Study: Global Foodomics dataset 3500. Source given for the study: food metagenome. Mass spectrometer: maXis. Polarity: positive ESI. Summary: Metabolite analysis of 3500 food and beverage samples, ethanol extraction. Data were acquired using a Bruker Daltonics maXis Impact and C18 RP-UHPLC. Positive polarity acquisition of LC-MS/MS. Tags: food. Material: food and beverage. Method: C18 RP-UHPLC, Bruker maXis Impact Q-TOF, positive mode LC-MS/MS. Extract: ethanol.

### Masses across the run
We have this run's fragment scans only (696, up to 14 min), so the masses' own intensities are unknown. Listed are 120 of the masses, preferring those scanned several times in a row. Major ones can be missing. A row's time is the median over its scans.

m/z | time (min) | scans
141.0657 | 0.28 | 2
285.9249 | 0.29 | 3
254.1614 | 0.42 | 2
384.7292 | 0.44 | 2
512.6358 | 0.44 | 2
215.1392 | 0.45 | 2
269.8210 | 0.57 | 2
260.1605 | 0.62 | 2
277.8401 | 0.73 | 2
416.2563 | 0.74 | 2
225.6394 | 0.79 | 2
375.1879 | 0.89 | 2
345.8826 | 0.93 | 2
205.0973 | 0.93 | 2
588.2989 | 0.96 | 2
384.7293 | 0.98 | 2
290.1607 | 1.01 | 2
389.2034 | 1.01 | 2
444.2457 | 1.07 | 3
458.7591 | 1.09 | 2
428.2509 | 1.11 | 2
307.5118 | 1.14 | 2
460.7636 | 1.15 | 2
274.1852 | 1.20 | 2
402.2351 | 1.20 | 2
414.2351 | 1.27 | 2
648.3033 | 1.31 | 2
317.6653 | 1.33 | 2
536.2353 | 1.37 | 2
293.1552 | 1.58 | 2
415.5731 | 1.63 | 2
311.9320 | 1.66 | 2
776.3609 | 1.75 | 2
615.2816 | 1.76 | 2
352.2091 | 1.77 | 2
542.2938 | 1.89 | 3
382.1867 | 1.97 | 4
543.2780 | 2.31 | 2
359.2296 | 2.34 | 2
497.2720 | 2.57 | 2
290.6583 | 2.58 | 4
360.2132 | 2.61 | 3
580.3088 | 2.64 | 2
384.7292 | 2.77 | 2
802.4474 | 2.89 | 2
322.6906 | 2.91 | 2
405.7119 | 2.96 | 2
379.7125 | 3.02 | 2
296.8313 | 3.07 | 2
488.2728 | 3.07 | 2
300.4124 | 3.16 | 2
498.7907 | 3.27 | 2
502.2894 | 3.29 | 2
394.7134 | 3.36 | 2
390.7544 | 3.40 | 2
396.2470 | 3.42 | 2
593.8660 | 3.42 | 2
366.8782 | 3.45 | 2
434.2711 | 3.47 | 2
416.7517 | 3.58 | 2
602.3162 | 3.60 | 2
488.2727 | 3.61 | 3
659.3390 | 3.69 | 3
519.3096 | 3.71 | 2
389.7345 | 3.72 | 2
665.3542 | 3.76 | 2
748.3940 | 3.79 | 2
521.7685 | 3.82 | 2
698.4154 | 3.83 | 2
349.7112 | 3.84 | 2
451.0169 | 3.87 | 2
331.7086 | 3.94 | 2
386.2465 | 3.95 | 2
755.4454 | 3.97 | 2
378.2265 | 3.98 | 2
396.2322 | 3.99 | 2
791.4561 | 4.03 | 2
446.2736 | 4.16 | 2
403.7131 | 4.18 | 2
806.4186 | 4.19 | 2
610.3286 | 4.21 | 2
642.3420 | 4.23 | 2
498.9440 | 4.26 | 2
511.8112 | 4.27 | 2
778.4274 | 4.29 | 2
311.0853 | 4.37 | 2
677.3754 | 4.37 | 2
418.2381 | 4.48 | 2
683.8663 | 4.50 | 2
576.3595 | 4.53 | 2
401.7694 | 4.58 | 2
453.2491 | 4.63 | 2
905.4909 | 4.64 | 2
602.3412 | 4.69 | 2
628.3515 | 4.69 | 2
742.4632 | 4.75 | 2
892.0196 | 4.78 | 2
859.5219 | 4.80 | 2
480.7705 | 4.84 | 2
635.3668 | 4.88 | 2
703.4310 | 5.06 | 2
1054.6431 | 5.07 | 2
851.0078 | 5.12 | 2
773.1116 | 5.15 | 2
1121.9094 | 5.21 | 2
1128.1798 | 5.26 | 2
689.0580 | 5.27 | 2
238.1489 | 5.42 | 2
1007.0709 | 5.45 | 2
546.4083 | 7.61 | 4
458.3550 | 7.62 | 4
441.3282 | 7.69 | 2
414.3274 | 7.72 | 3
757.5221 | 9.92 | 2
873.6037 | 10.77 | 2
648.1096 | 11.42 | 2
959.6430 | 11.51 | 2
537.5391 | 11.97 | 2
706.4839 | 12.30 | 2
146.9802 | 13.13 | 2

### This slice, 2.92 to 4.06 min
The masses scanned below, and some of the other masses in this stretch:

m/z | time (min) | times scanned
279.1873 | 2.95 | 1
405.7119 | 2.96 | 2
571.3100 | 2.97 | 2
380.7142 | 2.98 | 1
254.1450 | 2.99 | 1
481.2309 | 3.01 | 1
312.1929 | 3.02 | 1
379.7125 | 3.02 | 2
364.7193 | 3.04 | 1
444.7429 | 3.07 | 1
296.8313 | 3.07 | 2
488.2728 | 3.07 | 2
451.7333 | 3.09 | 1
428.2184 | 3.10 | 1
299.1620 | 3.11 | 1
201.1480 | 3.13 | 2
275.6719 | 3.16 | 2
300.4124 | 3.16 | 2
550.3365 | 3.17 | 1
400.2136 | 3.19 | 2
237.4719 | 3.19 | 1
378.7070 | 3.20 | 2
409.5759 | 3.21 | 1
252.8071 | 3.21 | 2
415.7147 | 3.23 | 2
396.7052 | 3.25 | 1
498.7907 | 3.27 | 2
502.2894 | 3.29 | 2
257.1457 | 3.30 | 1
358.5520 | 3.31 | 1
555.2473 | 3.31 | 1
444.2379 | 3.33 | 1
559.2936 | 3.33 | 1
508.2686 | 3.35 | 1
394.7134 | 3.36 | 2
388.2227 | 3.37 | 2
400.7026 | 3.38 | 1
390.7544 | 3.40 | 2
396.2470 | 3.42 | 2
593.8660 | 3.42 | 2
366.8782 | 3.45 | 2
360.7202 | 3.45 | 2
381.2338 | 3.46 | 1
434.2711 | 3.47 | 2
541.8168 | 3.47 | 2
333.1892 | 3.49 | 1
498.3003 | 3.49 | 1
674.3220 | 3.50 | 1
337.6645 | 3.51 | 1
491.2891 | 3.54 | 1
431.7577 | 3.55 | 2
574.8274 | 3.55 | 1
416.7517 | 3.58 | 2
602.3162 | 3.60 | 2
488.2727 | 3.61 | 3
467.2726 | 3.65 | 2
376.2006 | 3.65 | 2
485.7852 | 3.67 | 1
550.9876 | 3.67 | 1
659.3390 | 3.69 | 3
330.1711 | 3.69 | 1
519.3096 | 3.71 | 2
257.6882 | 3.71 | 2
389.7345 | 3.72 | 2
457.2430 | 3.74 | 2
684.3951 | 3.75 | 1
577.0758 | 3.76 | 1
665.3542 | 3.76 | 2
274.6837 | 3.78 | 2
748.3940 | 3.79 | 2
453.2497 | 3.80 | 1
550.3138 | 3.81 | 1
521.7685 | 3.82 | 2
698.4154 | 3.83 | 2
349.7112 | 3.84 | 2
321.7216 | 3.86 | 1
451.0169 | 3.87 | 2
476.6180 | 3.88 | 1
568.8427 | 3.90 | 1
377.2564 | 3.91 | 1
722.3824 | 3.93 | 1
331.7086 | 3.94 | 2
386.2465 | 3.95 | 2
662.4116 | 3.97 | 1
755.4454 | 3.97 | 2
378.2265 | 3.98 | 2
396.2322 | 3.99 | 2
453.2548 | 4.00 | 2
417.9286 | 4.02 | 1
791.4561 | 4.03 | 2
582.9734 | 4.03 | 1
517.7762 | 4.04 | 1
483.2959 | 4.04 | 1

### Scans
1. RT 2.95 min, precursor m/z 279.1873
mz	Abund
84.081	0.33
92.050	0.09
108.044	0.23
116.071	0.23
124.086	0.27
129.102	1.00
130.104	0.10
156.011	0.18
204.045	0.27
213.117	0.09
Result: Small ions: 92.050 C6H6N+, 84.081 C5H10N+.

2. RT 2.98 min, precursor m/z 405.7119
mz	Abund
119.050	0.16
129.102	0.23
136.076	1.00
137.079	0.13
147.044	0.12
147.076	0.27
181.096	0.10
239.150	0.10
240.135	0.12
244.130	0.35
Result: Small ions: 136.076 C8H10NO+.

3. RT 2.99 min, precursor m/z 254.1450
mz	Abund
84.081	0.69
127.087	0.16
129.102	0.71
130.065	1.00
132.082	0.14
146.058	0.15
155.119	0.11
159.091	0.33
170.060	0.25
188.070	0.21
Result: Not annotated.

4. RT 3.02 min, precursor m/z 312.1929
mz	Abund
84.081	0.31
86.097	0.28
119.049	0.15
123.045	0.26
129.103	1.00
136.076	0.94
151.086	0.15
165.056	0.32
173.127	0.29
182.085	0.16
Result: Ion formula probably C15H26N3O4+. Likely class: Carboxylic acids and derivatives.
Candidates for C15H22N2O4 [M+NH4]+, with the chance of each: 2-(6-aminohexanoylamino)-3-(4-hydroxyphenyl)propanoic acid, NCCCCCC(=O)NC(Cc1ccc(O)cc1)C(=O)O 8%; Ile-Tyr, CCC(C)C(N)C(=O)NC(Cc1ccc(O)cc1)C(=O)O 4%; H-Leu-Tyr-OH, CC(C)CC(N)C(=O)NC(Cc1ccc(O)cc1)C(=O)O 4%; none of these 84%
Peaks: m/z 182.085 C12H10N2+•; m/z 151.086 C8H11N2O+ (loss of C7H15NO3); m/z 136.076 C8H10NO+ (loss of C7H16N2O3); m/z 119.049 C8H7O+ (loss of C7H19N3O3); m/z 86.097 C5H12N+; m/z 84.081 C5H10N+

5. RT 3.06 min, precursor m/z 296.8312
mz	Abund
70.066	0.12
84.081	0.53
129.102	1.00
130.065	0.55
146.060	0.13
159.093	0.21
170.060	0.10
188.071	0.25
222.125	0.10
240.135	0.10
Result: Small ions: 84.081 C5H10N+.

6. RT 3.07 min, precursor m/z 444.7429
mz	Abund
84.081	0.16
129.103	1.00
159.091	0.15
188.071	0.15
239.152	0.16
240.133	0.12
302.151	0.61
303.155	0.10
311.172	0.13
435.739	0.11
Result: Small ions: 159.091 C10H11N2+, 84.081 C5H10N+.

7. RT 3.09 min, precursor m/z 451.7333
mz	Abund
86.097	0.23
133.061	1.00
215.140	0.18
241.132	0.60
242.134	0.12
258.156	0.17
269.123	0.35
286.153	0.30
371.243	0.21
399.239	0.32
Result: Small ions: 86.097 C5H12N+.

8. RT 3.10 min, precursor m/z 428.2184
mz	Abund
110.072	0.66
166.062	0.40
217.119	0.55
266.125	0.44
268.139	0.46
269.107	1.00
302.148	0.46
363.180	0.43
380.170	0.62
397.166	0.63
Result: Not annotated.

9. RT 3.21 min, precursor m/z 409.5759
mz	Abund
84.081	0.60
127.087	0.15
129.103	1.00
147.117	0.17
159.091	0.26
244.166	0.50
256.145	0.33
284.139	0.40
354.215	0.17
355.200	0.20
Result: Small ions: 159.091 C10H11N2+, 147.117 C11H15+, 127.087 C6H11N2O+, 84.081 C5H10N+.

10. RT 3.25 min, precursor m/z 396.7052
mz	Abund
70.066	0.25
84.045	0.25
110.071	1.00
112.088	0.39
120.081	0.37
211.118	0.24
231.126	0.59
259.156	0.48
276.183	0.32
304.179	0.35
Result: Small ions: 120.081 C8H10N+, 84.045 C4H6NO+, 70.066 C4H8N+.

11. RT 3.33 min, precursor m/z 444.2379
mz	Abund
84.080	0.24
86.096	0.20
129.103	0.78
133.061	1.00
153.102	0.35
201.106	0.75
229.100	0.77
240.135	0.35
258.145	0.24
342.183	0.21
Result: Small ions: 153.102 C8H13N2O+, 86.096 C5H12N+, 84.080 C5H10N+.

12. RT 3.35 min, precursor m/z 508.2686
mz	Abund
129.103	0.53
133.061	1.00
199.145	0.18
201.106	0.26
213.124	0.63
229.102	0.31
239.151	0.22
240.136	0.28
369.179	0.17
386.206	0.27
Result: Unknown.

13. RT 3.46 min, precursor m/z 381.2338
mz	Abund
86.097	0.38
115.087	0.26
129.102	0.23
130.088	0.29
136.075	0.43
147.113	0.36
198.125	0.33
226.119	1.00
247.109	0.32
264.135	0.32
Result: Small ions: 115.087 C5H11N2O+, 86.097 C5H12N+.

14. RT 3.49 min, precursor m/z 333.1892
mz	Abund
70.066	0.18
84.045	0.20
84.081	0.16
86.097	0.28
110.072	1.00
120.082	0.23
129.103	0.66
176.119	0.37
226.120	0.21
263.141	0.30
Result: Small ions: 120.082 C8H10N+, 86.097 C5H12N+, 84.081 C5H10N+, 84.045 C4H6NO+, 70.066 C4H8N+.

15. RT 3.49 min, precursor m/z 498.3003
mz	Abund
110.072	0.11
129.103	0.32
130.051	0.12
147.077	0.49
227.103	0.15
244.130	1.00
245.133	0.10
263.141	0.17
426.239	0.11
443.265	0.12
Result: Candidate ion formulas, none certain: C25H44N3O5S+ 0.12. Small ions: 130.051 C5H8NO3+.

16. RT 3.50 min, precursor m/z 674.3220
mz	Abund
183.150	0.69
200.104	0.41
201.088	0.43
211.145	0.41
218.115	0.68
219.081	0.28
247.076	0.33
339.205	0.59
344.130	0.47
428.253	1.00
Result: Unassigned.

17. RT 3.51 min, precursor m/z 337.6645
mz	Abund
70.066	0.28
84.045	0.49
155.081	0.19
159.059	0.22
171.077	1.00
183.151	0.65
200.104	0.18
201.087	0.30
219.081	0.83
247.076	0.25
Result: Small ions: 84.045 C4H6NO+, 70.066 C4H8N+.

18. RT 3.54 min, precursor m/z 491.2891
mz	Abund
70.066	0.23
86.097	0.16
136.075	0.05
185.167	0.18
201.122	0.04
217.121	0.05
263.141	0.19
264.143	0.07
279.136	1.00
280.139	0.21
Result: Likely formula C25H38N4O6 ([M+H]+, ion C25H39N4O6+).

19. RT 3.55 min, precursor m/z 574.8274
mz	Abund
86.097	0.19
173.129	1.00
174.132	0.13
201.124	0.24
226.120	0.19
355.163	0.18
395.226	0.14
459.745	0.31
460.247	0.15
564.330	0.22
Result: Small ions: 86.097 C5H12N+.

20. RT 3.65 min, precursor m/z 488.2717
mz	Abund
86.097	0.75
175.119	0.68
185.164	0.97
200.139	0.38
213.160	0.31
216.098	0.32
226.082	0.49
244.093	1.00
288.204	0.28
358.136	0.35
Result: Likely formula C21H37N5O8 ([M+H]+, ion C21H38N5O8+).
Peaks: m/z 358.136 C13H20N5O7+ (loss of C8H18O); m/z 288.204 C12H26N5O3+; m/z 244.093 C9H14N3O5+; m/z 226.082 C9H12N3O4+; m/z 216.098 C8H14N3O4+; m/z 213.160 C11H21N2O2+; m/z 200.139 C9H18N3O2+; m/z 185.164 C10H21N2O+; m/z 175.119 C6H15N4O2+; m/z 86.097 C5H12N+

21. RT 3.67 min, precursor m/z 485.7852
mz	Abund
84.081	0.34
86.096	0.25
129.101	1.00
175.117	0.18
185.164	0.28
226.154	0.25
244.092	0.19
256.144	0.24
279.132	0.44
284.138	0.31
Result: Small ions: 86.096 C5H12N+, 84.081 C5H10N+.

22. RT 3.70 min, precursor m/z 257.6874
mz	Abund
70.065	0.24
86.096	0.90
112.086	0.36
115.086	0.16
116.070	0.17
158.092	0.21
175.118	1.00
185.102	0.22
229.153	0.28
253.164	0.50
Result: Not annotated.

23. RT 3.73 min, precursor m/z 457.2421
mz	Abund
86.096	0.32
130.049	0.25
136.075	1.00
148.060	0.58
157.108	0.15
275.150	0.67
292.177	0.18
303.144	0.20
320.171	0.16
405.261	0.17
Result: Small ions: 130.049 C5H8NO3+, 86.096 C5H12N+.

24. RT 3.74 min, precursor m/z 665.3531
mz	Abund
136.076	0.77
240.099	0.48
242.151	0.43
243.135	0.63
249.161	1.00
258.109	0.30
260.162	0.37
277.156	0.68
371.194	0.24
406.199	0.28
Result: Likely formula C31H48N6O10 ([M+H]+, ion C31H49N6O10+).
Candidates for C31H48N6O10 [M+H]+, with the chance of each: CC(C)CC(NC(=O)C(CCC(N)=O)NC(=O)C(CCC(=O)O)NC(=O)C(CC(C)C)NC(=O)C(N)Cc1ccc(O)cc1)C(=O)O (in silico) 7%; CCC(C)C(NC(=O)C(CCC(N)=O)NC(=O)C(CCC(=O)O)NC(=O)C(CC(C)C)NC(=O)C(N)Cc1ccc(O)cc1)C(=O)O (in silico) 4%; CCC(C)C(NC(=O)C(N)Cc1ccc(O)cc1)C(=O)NC(CCC(=O)O)C(=O)NC(CCC(N)=O)C(=O)NC(CC(C)C)C(=O)O (in silico) 3%; none of these 86%
Peaks: m/z 277.156 C15H21N2O3+; m/z 258.109 C10H16N3O5+; m/z 249.161 C14H21N2O2+; m/z 240.099 C10H14N3O4+; m/z 136.076 C8H10NO+

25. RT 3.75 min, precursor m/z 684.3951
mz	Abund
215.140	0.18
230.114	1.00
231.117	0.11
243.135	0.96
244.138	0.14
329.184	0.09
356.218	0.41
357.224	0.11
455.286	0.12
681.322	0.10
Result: Likely formula C31H53N7O10 ([M+H]+, ion C31H54N7O10+).
Peaks: m/z 215.140 C10H19N2O3+

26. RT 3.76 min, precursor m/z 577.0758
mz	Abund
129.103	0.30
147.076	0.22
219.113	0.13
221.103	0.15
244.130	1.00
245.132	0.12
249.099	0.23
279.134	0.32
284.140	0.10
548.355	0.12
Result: Small ions: 147.076 C5H11N2O3+.

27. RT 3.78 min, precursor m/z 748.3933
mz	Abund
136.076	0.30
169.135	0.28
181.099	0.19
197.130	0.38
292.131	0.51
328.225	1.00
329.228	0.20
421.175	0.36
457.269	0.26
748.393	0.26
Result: [M+H]+ of C35H53N7O11; a weak lead is CC(C)CC(NC(=O)C(NC(=O)C1CCCN1C(=O)C(CCC(=O)O)NC(=O)C(CCC(N)=O)NC(=O)C(N)Cc1ccc(O)cc1)C(C)C)C(=O)O or something close to it.
Peaks: m/z 748.393 C35H54N7O11+ precursor; m/z 457.269 C26H37N2O5+; m/z 421.175 C24H25N2O5+; m/z 136.076 C8H10NO+

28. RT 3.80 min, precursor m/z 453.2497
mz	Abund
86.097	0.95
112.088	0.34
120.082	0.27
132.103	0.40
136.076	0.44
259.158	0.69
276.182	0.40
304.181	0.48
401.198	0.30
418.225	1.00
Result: Ion formula probably C25H33N4O4+. This ion alone may not settle the call.
Peaks: m/z 401.198 C24H25N4O2+; m/z 304.181 C20H22N3+ (loss of C5H11NO4); m/z 276.182 C16H24N2O2+•; m/z 136.076 C8H10NO+; m/z 86.097 C5H12N+

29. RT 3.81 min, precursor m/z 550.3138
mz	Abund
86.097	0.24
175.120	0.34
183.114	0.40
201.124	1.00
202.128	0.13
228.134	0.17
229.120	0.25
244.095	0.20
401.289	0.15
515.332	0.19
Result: Small ions: 86.097 C5H12N+.

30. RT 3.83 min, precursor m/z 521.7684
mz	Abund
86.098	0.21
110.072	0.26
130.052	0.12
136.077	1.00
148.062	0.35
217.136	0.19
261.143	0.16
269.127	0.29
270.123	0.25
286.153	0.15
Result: Unknown.

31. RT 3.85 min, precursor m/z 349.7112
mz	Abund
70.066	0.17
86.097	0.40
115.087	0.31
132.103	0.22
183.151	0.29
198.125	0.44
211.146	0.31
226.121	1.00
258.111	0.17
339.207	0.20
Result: Small ions: 115.087 C5H11N2O+, 86.097 C5H12N+.

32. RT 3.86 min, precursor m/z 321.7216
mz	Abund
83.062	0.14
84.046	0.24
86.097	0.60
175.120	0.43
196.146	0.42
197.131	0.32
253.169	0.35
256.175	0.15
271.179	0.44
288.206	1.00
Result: Small ions: 86.097 C5H12N+.

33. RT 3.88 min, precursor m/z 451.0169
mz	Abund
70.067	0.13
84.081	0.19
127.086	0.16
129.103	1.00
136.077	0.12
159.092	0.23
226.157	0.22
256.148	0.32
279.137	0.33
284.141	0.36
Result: Small ions: 84.081 C5H10N+.

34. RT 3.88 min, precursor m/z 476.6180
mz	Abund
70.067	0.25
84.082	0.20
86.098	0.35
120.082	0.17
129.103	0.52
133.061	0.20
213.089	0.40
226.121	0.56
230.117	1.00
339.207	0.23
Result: No annotation.

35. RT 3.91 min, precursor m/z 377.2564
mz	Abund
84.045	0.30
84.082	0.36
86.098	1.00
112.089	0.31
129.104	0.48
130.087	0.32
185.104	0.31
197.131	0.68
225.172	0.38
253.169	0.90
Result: Small ions: 84.045 C4H6NO+.

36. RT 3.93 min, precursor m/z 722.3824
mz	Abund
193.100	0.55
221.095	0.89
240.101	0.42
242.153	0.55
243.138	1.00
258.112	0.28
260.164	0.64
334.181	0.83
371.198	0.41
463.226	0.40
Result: Ion C41H49FN7O4+; neutral C41H48FN7O4, RDBE 21; structure open.
Peaks: m/z 193.100 C15H13+

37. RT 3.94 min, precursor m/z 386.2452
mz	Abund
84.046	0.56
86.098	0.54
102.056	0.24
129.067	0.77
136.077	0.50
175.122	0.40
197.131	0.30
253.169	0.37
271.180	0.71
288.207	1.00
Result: Not annotated.

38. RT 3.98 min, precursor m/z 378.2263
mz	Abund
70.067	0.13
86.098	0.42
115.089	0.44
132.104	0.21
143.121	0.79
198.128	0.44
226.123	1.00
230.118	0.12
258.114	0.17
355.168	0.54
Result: Reads as calcium adduct ion (CaC15H36N3O5+).

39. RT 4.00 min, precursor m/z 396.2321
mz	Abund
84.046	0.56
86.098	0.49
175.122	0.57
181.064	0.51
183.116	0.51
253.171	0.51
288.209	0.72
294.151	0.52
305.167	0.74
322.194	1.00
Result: Candidate ion formulas, none certain: C20H34N3O3S+ 0.17. Losses from the precursor: C3H9NO2 to 305.167.

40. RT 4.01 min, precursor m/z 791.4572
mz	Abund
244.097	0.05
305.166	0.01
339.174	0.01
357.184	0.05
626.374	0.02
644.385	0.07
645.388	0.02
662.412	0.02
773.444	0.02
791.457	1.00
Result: Losses from the precursor: H2O to 773.444, C5H7NO3 to 662.412.

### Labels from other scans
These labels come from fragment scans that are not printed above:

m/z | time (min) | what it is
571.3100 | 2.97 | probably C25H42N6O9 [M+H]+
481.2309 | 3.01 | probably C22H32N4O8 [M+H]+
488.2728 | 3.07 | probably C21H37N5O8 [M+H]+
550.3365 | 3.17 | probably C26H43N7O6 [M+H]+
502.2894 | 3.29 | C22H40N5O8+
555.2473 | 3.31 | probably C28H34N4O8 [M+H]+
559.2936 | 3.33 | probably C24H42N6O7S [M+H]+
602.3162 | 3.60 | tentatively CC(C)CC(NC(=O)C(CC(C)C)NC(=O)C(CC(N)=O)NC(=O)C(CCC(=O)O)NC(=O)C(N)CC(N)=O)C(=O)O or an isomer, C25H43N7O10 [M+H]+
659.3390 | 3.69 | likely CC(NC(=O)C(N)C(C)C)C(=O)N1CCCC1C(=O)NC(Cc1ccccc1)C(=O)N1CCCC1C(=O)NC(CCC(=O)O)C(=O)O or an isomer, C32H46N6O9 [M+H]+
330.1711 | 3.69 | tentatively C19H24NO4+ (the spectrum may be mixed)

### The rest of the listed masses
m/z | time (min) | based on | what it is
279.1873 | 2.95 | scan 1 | no label
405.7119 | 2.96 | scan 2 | no label
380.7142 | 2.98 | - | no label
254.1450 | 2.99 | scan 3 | no label
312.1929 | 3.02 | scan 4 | tentatively C15H26N3O4+
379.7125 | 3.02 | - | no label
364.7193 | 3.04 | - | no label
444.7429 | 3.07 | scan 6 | no label
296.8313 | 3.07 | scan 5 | no label
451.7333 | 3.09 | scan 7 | no label
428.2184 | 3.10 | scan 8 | no label
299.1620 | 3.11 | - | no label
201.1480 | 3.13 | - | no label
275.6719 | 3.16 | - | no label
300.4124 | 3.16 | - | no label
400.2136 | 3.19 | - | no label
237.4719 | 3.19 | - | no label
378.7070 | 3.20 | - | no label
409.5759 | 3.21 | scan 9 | no label
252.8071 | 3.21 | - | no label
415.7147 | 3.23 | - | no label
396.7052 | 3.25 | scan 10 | no label
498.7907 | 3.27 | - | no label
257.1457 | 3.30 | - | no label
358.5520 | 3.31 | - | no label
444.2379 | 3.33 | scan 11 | no label
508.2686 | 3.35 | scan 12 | no label
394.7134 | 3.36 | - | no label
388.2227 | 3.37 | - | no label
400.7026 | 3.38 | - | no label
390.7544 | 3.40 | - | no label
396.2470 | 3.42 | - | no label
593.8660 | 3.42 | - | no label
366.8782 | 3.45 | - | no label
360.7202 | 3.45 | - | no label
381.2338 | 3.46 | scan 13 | no label
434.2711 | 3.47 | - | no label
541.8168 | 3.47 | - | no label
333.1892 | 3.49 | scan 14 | no label
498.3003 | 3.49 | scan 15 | no label
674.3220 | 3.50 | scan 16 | no label
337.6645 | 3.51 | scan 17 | no label
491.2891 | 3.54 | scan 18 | probably C25H38N4O6 [M+H]+
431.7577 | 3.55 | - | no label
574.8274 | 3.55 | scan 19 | no label
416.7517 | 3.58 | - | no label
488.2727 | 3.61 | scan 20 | probably C21H37N5O8 [M+H]+
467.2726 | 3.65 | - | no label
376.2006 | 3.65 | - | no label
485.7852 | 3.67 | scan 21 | no label
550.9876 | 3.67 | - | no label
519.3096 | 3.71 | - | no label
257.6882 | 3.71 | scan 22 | no label
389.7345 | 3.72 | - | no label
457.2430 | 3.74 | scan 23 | no label
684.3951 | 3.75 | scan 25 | probably C31H53N7O10 [M+H]+
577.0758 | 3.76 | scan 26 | no label
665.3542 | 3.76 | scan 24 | probably C31H48N6O10 [M+H]+
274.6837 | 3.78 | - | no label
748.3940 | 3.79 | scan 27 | tentatively CC(C)CC(NC(=O)C(NC(=O)C1CCCN1C(=O)C(CCC(=O)O)NC(=O)C(CCC(N)=O)NC(=O)C(N)Cc1ccc(O)cc1)C(C)C)C(=O)O or an isomer, C35H53N7O11 [M+H]+
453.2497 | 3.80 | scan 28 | tentatively C25H33N4O4+
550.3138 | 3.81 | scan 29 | no label
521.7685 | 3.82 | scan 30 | no label
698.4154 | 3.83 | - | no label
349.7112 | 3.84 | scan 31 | no label
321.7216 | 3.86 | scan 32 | no label
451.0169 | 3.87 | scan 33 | no label
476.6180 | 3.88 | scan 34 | no label
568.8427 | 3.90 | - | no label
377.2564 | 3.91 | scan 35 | no label
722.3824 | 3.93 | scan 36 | C41H49FN7O4+
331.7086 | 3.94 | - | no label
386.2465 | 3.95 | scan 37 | no label
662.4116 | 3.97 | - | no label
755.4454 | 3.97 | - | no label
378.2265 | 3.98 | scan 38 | probably a calcium adduct ion
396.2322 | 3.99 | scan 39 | no label
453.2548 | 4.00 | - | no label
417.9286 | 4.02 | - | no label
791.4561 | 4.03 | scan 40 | no label
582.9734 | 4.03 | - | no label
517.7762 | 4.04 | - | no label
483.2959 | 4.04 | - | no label